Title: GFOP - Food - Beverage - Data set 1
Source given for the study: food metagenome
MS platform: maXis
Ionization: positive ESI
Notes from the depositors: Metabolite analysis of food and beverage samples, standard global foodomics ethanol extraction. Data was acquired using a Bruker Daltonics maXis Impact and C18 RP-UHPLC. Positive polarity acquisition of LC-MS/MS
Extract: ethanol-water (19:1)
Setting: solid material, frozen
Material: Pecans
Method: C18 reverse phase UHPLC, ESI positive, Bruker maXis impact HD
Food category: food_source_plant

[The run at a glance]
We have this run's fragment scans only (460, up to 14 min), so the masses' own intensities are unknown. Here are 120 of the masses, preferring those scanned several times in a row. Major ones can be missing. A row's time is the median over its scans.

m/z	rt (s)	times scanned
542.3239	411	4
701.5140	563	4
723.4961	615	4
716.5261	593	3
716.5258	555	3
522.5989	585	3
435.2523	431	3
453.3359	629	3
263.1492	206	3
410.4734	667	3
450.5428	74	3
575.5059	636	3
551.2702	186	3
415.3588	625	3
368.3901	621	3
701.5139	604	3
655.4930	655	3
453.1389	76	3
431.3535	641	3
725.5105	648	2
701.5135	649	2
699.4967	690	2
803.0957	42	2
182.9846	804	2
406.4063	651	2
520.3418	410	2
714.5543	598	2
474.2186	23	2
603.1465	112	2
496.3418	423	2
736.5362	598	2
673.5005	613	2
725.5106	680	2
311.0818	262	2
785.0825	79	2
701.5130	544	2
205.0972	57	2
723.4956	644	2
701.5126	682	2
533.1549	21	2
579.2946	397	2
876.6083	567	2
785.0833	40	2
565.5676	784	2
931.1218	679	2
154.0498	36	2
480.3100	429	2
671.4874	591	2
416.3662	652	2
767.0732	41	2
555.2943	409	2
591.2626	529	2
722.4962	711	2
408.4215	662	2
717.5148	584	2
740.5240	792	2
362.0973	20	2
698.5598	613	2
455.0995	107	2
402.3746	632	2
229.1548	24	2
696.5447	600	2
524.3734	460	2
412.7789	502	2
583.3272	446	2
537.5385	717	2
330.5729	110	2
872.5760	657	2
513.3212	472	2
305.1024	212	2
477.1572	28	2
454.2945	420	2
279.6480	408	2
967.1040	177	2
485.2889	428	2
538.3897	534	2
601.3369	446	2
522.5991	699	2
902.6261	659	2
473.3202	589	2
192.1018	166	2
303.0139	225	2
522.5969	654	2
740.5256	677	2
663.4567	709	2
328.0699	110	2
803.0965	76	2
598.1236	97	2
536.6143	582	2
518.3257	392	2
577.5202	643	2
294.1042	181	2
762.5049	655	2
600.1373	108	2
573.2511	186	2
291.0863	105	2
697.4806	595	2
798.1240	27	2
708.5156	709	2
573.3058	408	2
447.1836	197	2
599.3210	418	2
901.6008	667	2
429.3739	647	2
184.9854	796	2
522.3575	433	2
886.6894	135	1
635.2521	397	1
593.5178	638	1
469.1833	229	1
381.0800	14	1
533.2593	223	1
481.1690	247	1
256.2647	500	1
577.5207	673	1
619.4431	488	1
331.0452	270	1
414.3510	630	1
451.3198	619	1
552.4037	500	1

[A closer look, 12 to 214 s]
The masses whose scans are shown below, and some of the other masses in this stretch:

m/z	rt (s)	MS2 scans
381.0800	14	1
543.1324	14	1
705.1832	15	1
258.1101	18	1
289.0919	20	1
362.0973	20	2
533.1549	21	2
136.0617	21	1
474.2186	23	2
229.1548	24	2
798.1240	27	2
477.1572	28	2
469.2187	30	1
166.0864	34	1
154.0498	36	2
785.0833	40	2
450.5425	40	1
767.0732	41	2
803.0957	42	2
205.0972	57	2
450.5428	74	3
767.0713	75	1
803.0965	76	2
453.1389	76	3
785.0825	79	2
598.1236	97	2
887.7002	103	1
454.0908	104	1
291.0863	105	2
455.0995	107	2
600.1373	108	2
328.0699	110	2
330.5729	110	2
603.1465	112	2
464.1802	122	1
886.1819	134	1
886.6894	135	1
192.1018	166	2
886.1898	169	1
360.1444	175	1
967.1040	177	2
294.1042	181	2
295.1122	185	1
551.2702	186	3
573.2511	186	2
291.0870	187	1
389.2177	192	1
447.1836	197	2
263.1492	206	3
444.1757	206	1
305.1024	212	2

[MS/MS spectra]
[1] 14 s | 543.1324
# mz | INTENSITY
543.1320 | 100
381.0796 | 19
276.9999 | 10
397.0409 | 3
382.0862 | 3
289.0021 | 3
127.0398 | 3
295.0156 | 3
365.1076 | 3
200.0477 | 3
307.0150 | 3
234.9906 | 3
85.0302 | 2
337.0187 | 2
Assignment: Likely formula C21H28O15 ([M+Na]+, ion C21H28NaO15+). A better scan would help confirm this. Estimated probability 0.84.
Assigned peaks:
m/z 127.0398 C6H7O3+
m/z 200.0477 C12H8O3+•
m/z 337.0187 C12H10NaO10+
m/z 381.0796 C15H18NaO10+
m/z 382.0862 C15H19NaO10+•
m/z 397.0409 C14H14NaO12+
m/z 543.1320 C21H28NaO15+ precursor

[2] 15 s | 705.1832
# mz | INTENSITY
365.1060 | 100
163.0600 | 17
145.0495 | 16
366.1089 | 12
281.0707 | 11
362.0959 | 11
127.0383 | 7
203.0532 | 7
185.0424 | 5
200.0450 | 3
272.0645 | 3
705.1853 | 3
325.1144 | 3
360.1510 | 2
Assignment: Ion formula probably C27H38NaO20+. A better scan would help confirm this. Estimated probability 0.72.
Assigned peaks:
m/z 127.0383 C6H7O3+
m/z 145.0495 C6H9O4+
m/z 163.0600 C6H11O5+
m/z 185.0424 C6H10NaO5+
m/z 203.0532 C6H12NaO6+
m/z 705.1853 C27H38NaO20+ precursor

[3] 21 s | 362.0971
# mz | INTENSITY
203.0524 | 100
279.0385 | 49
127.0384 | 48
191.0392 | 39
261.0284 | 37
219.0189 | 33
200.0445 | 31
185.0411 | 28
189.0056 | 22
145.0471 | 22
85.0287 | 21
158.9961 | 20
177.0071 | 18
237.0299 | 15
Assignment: Neutral losses: C6H10O5 to 200.0445. By mass alone: 85.0287 C4H5O2+.

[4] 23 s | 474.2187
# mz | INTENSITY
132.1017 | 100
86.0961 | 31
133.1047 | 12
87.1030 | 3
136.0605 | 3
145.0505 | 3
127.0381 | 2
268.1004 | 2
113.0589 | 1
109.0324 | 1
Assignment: Tentative formulas, best first: C22H36NO8S+, score 0.14. By mass alone: 86.0961 C5H12N+. Commonly read as 86.0961 (leucine or isoleucine immonium), though other structures fit.

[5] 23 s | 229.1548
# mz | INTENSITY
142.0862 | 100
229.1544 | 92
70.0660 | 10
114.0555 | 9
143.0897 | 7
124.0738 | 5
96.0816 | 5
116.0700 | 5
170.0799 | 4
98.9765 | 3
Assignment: [M]+ of C11H21N2O3; best candidate, uncertain: Tmap, CC(C(=O)N1CCCC1C(=O)[O-])[N+](C)(C)C. Estimated probability 0.68.
Assigned peaks:
m/z 70.0660 C4H8N+
m/z 96.0816 C6H10N+
m/z 114.0555 C5H8NO2+
m/z 116.0700 C5H10NO2+
m/z 142.0862 C7H12NO2+
m/z 229.1544 C11H21N2O3+ precursor
Chance of each structure:
68% Tmap, CC(C(=O)N1CCCC1C(=O)[O-])[N+](C)(C)C as [M]+
3% C[N+](C)(C)CCC(=O)N1CCCC1C(=O)O as [M]+ (in silico)
29% something else

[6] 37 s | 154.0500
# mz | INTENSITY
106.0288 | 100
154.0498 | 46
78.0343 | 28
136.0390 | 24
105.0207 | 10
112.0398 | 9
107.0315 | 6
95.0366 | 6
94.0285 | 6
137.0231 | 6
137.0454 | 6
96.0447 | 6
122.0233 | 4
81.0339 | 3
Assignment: Likely formula C7H7NO3 ([M+H]+, ion C7H8NO3+). Estimated probability 0.97.
Assigned peaks:
m/z 78.0343 C5H4N+
m/z 94.0285 C5H4NO+
m/z 96.0447 C5H6NO+
m/z 106.0288 C6H4NO+
m/z 112.0398 C5H6NO2+
m/z 122.0233 C6H4NO2+
m/z 136.0390 C7H6NO2+
m/z 137.0231 C7H5O3+
m/z 154.0498 C7H8NO3+ precursor

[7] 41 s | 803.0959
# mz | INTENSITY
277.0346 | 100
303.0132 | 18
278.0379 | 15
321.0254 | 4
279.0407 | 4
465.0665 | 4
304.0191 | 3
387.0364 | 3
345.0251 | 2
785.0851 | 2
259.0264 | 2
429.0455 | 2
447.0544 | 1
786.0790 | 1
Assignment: Ion formula probably C34H27O23+. Estimated probability 0.62.
Assigned peaks:
m/z 277.0346 C13H9O7+
m/z 321.0254 C14H9O9+

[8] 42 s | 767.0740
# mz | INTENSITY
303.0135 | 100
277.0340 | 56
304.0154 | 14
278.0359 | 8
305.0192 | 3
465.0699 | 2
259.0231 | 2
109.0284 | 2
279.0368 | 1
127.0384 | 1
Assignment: Ion formula probably C34H23O21+. Estimated probability 0.64. Likely class: Tannins.
Assigned peaks:
m/z 277.0340 C13H9O7+
Chance of each structure for C34H24O22 [M+H-H2O]+:
25% Pedunculagin, O=C1OCC2OC(O)C3OC(=O)c4cc(O)c(O)c(O)c4-c4c(cc(O)c(O)c4O)C(=O)OC3C2OC(=O)c2cc(O)c(O)c(O)c2-c2c1cc(O)c(O)c2O
75% something else

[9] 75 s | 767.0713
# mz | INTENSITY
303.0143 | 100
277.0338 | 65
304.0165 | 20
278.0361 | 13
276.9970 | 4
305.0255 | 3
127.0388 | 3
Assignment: Ion formula probably C34H23O21+. Estimated probability 0.64. Likely class: Tannins.
Assigned peaks:
m/z 277.0338 C13H9O7+
Chance of each structure for C34H24O22 [M+H-H2O]+:
25% Pedunculagin, O=C1OCC2OC(O)C3OC(=O)c4cc(O)c(O)c(O)c4-c4c(cc(O)c(O)c4O)C(=O)OC3C2OC(=O)c2cc(O)c(O)c(O)c2-c2c1cc(O)c(O)c2O
75% something else

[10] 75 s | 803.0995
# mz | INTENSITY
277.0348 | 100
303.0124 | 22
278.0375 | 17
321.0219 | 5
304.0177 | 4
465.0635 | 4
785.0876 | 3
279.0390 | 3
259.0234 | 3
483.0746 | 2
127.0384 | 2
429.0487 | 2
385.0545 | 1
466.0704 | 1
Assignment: Ion formula probably C34H27O23+. Estimated probability 0.62.
Assigned peaks:
m/z 277.0348 C13H9O7+

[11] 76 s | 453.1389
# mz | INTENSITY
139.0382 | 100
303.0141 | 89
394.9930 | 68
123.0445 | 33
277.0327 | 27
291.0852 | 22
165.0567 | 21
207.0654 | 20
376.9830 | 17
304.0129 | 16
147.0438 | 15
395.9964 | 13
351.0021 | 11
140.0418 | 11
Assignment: Tentatively Catechin 7-O-glucopyranoside, OCC1OC(Oc2cc(O)c3c(c2)OC(c2ccc(O)c(O)c2)C(O)C3)C(O)C(O)C1O or a related isomer (C21H24O11, [M+H]+). Much of the strong signal is not assigned to this ion.

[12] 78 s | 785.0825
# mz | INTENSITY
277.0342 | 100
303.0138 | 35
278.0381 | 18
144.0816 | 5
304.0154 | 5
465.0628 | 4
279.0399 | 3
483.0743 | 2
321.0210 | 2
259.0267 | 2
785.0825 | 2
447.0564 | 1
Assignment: Likely formula C34H24O22 ([M+H]+, ion C34H25O22+). Estimated probability 0.98. Likely class: Tannins.
Assigned peaks:
m/z 277.0342 C13H9O7+
m/z 785.0825 C34H25O22+ precursor

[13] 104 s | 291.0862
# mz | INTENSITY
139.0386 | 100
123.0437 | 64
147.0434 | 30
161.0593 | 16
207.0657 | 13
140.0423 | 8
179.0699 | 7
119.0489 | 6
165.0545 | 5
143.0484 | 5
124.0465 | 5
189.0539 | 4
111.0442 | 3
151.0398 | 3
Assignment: [M+H]+ of epicatechin (C15H14O6); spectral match. Oc1cc(O)c2c(c1)OC(c1ccc(O)c(O)c1)C(O)C2 The spectrum does not separate it from 3`,4,4`,5,7-Pentahydroxyflavan (Oc1cc(O)c2c(c1)OC(c1ccc(O)c(O)c1)CC2O).
Assigned peaks:
m/z 111.0442 C6H7O2+
m/z 119.0489 C8H7O+
m/z 123.0437 C7H7O2+
m/z 139.0386 C7H7O3+
m/z 143.0484 C10H7O+
m/z 147.0434 C9H7O2+
m/z 151.0398 C8H7O3+
m/z 161.0593 C10H9O2+
m/z 165.0545 C9H9O3+
m/z 179.0699 C10H11O3+
m/z 189.0539 C11H9O3+
m/z 207.0657 C11H11O4+

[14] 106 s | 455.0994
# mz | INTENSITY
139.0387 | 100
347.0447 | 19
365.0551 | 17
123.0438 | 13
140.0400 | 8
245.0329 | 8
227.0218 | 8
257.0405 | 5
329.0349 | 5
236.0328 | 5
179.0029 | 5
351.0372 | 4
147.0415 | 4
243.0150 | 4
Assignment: Unknown.

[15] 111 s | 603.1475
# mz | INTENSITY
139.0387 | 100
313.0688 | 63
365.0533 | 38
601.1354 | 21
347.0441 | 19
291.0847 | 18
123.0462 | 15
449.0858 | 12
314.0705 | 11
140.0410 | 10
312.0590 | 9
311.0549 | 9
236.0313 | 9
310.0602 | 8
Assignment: Composition C30H28NaO12+; not identified further. Estimated probability 0.98.
Assigned peaks:
m/z 139.0387 C7H7O3+
m/z 365.0533 C16H13O10+

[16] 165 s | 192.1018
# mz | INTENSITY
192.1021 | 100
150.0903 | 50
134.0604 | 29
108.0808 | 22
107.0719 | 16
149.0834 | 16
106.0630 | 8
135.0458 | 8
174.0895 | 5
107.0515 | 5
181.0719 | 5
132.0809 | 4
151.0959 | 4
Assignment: Composition C11H14NO2+; not identified further. Estimated probability 1.00.
Assigned peaks:
m/z 107.0719 C7H9N+•
m/z 108.0808 C7H10N+
m/z 132.0809 C9H10N+
m/z 134.0604 C8H8NO+
m/z 149.0834 C9H11NO+•
m/z 150.0903 C9H12NO+
m/z 192.1021 C11H14NO2+ precursor

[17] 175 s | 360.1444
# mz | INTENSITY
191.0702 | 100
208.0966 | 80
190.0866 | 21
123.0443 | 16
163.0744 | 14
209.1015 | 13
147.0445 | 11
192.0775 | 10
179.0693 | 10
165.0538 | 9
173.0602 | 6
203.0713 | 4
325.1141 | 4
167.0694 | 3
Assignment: Likely formula C19H21NO6 ([M+H]+, ion C19H22NO6+). Estimated probability 0.97.
Assigned peaks:
m/z 123.0443 C7H7O2+
m/z 147.0445 C9H7O2+
m/z 163.0744 C10H11O2+
m/z 165.0538 C9H9O3+
m/z 173.0602 C11H9O2+
m/z 179.0693 C10H11O3+
m/z 190.0866 C11H12NO2+
m/z 191.0702 C11H11O3+
m/z 203.0713 C12H11O3+
m/z 208.0966 C11H14NO3+
Chance of each structure for C19H21NO6 [M+H]+:
12% Oc1ccc(C2Oc3cc(O)c(C4CCCN4)c(O)c3CC2O)cc1O (in silico)
3% Oc1ccc(C2Oc3c(c(O)cc(O)c3C3CCCN3)CC2O)cc1O (in silico)
85% something else

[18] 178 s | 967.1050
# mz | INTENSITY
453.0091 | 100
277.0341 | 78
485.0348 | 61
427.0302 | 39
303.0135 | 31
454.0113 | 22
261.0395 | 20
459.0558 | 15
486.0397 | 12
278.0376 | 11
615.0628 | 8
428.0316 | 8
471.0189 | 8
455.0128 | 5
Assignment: Ion formula probably C42H31O27+. Estimated probability 0.73.
Assigned peaks:
m/z 261.0395 C13H9O6+
m/z 277.0341 C13H9O7+
m/z 427.0302 C20H11O11+
m/z 459.0558 C21H15O12+
m/z 471.0189 C21H11O13+
m/z 485.0348 C22H13O13+
m/z 615.0628 C27H19O17+

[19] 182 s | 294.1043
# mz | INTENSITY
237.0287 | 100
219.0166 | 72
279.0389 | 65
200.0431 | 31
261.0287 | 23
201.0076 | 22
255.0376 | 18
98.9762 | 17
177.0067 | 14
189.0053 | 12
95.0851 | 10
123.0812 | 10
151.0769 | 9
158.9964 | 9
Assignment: Not annotated.

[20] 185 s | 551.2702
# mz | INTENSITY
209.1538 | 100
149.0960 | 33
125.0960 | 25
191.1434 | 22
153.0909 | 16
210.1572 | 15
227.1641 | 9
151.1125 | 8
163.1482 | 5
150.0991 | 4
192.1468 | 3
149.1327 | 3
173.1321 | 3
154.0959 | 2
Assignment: Composition C25H43O13+; not identified further. Estimated probability 0.99.
Assigned peaks:
m/z 125.0960 C8H13O+
m/z 149.0960 C10H13O+
m/z 151.1125 C10H15O+
m/z 153.0909 C9H13O2+
m/z 163.1482 C12H19+
m/z 191.1434 C13H19O+
m/z 209.1538 C13H21O2+
m/z 227.1641 C13H23O3+

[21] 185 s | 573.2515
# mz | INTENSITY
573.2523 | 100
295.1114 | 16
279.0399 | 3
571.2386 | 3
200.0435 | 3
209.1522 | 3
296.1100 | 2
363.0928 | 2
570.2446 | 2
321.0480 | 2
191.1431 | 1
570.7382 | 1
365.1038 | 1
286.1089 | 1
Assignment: Ion formula probably C25H42NaO13+. A better scan would help confirm this. Estimated probability 0.73.
Assigned peaks:
m/z 191.1431 C13H19O+
m/z 321.0480 C11H13O11+
m/z 365.1038 C12H22NaO11+
m/z 573.2523 C25H42NaO13+ precursor

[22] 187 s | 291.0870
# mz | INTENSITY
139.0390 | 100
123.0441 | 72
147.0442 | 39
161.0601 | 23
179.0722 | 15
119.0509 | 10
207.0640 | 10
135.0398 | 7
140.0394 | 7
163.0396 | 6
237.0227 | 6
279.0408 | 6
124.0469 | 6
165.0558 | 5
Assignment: Neutral formula C15H14O6 ([M+H]+); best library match epicatechin, SMILES Oc1cc(O)c2c(c1)OC(c1ccc(O)c(O)c1)C(O)C2. Could also be 3`,4,4`,5,7-Pentahydroxyflavan (Oc1cc(O)c2c(c1)OC(c1ccc(O)c(O)c1)CC2O).
Assigned peaks:
m/z 123.0441 C7H7O2+
m/z 139.0390 C7H7O3+
m/z 147.0442 C9H7O2+
m/z 161.0601 C10H9O2+
m/z 163.0396 C9H7O3+
m/z 165.0558 C9H9O3+
m/z 207.0640 C11H11O4+

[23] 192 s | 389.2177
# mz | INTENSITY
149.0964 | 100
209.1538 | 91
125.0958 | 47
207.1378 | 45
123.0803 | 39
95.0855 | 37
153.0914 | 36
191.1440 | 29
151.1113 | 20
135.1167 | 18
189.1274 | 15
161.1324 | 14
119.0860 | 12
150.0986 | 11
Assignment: Likely formula C19H32O8 ([M+H]+, ion C19H33O8+). Estimated probability 0.95.
Assigned peaks:
m/z 95.0855 C7H11+
m/z 119.0860 C9H11+
m/z 123.0803 C8H11O+
m/z 125.0958 C8H13O+
m/z 135.1167 C10H15+
m/z 149.0964 C10H13O+
m/z 151.1113 C10H15O+
m/z 153.0914 C9H13O2+
m/z 161.1324 C12H17+
m/z 189.1274 C13H17O+
m/z 191.1440 C13H19O+
m/z 207.1378 C13H19O2+
m/z 209.1538 C13H21O2+

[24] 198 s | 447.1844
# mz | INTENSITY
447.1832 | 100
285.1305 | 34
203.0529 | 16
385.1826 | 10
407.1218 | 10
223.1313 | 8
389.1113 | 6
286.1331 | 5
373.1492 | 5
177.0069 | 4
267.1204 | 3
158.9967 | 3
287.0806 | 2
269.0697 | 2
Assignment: Likely formula C18H32O11 ([M+Na]+, ion C18H32NaO11+). Estimated probability 0.94.
Assigned peaks:
m/z 203.0529 C6H12NaO6+
m/z 223.1313 C11H20NaO3+
m/z 267.1204 C12H20NaO5+
m/z 285.1305 C12H22NaO6+
m/z 385.1826 C17H30NaO8+
m/z 447.1832 C18H32NaO11+ precursor

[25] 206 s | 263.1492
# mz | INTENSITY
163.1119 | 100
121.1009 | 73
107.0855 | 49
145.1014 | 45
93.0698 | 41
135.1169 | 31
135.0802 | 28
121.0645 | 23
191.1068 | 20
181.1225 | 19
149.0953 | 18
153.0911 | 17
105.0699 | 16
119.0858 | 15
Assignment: Ion formula probably C8H19N6O4+. This spectrum alone may not be enough to confirm it. Much of the strong signal is not assigned to this ion.

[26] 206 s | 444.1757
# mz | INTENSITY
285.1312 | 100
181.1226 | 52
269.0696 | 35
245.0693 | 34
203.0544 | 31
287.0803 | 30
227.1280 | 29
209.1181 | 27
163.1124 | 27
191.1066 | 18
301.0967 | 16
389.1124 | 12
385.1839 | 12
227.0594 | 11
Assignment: Unassigned.

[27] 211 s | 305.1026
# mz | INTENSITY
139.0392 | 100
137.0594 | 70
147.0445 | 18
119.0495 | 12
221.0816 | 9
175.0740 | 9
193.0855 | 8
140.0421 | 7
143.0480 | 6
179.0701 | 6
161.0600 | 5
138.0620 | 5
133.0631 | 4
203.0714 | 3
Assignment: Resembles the [M+H]+ spectrum of 3`,4,4`,5,7-Pentahydroxyflavan (Oc1cc(O)c2c(c1)OC(c1ccc(O)c(O)c1)CC2O, m/z 291.0863); the precursor differs by +CH2. (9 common, 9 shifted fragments) Likely C16H16O6, observed as [M+H]+. Reads as one more CH2 (methylated form or homolog). Treat the relationship as a lead only.
Assigned peaks:
m/z 119.0495 C8H7O+
m/z 137.0594 C8H9O2+
m/z 139.0392 C7H7O3+
m/z 147.0445 C9H7O2+
m/z 161.0600 C10H9O2+
m/z 179.0701 C10H11O3+
m/z 193.0855 C11H13O3+
m/z 203.0714 C12H11O3+
m/z 221.0816 C12H13O4+

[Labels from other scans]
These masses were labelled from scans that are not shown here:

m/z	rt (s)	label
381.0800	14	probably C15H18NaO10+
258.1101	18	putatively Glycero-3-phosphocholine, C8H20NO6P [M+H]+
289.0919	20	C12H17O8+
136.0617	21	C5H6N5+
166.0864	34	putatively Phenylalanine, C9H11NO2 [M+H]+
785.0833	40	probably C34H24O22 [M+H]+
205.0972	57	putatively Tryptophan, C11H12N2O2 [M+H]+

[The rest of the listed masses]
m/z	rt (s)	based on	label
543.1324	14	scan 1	probably C21H28O15 [M+Na]+
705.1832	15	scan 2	tentatively C27H38NaO20+
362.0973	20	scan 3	no label
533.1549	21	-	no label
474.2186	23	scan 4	no label
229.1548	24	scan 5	tentatively Tmap, C11H21N2O3 [M]+
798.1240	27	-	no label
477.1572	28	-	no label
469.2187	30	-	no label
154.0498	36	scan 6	probably C7H7NO3 [M+H]+
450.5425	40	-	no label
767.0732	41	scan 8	tentatively C34H23O21+
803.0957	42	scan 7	tentatively C34H27O23+
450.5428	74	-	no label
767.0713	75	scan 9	tentatively C34H23O21+
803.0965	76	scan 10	tentatively C34H27O23+
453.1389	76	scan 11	tentatively Catechin 7-O-glucopyranoside or an isomer, C21H24O11 [M+H]+ (the spectrum may be mixed)
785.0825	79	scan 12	probably C34H24O22 [M+H]+
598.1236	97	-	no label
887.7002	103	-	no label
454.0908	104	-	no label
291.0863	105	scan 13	putatively epicatechin or an isomer, C15H14O6 [M+H]+
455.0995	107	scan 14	no label
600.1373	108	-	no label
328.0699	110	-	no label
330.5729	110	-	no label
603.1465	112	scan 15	C30H28NaO12+
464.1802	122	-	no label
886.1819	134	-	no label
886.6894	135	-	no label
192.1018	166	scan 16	C11H14NO2+
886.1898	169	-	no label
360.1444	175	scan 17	probably C19H21NO6 [M+H]+
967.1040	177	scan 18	tentatively C42H31O27+
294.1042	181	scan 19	no label
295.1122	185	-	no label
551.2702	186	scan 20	C25H43O13+
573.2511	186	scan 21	tentatively C25H42NaO13+
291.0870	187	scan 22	putatively epicatechin or an isomer, C15H14O6 [M+H]+
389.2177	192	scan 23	probably C19H32O8 [M+H]+
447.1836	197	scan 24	probably C18H32O11 [M+Na]+
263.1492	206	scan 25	tentatively C8H19N6O4+ (the spectrum may be mixed)
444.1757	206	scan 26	no label
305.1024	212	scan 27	probably C16H16O6 [M+H]+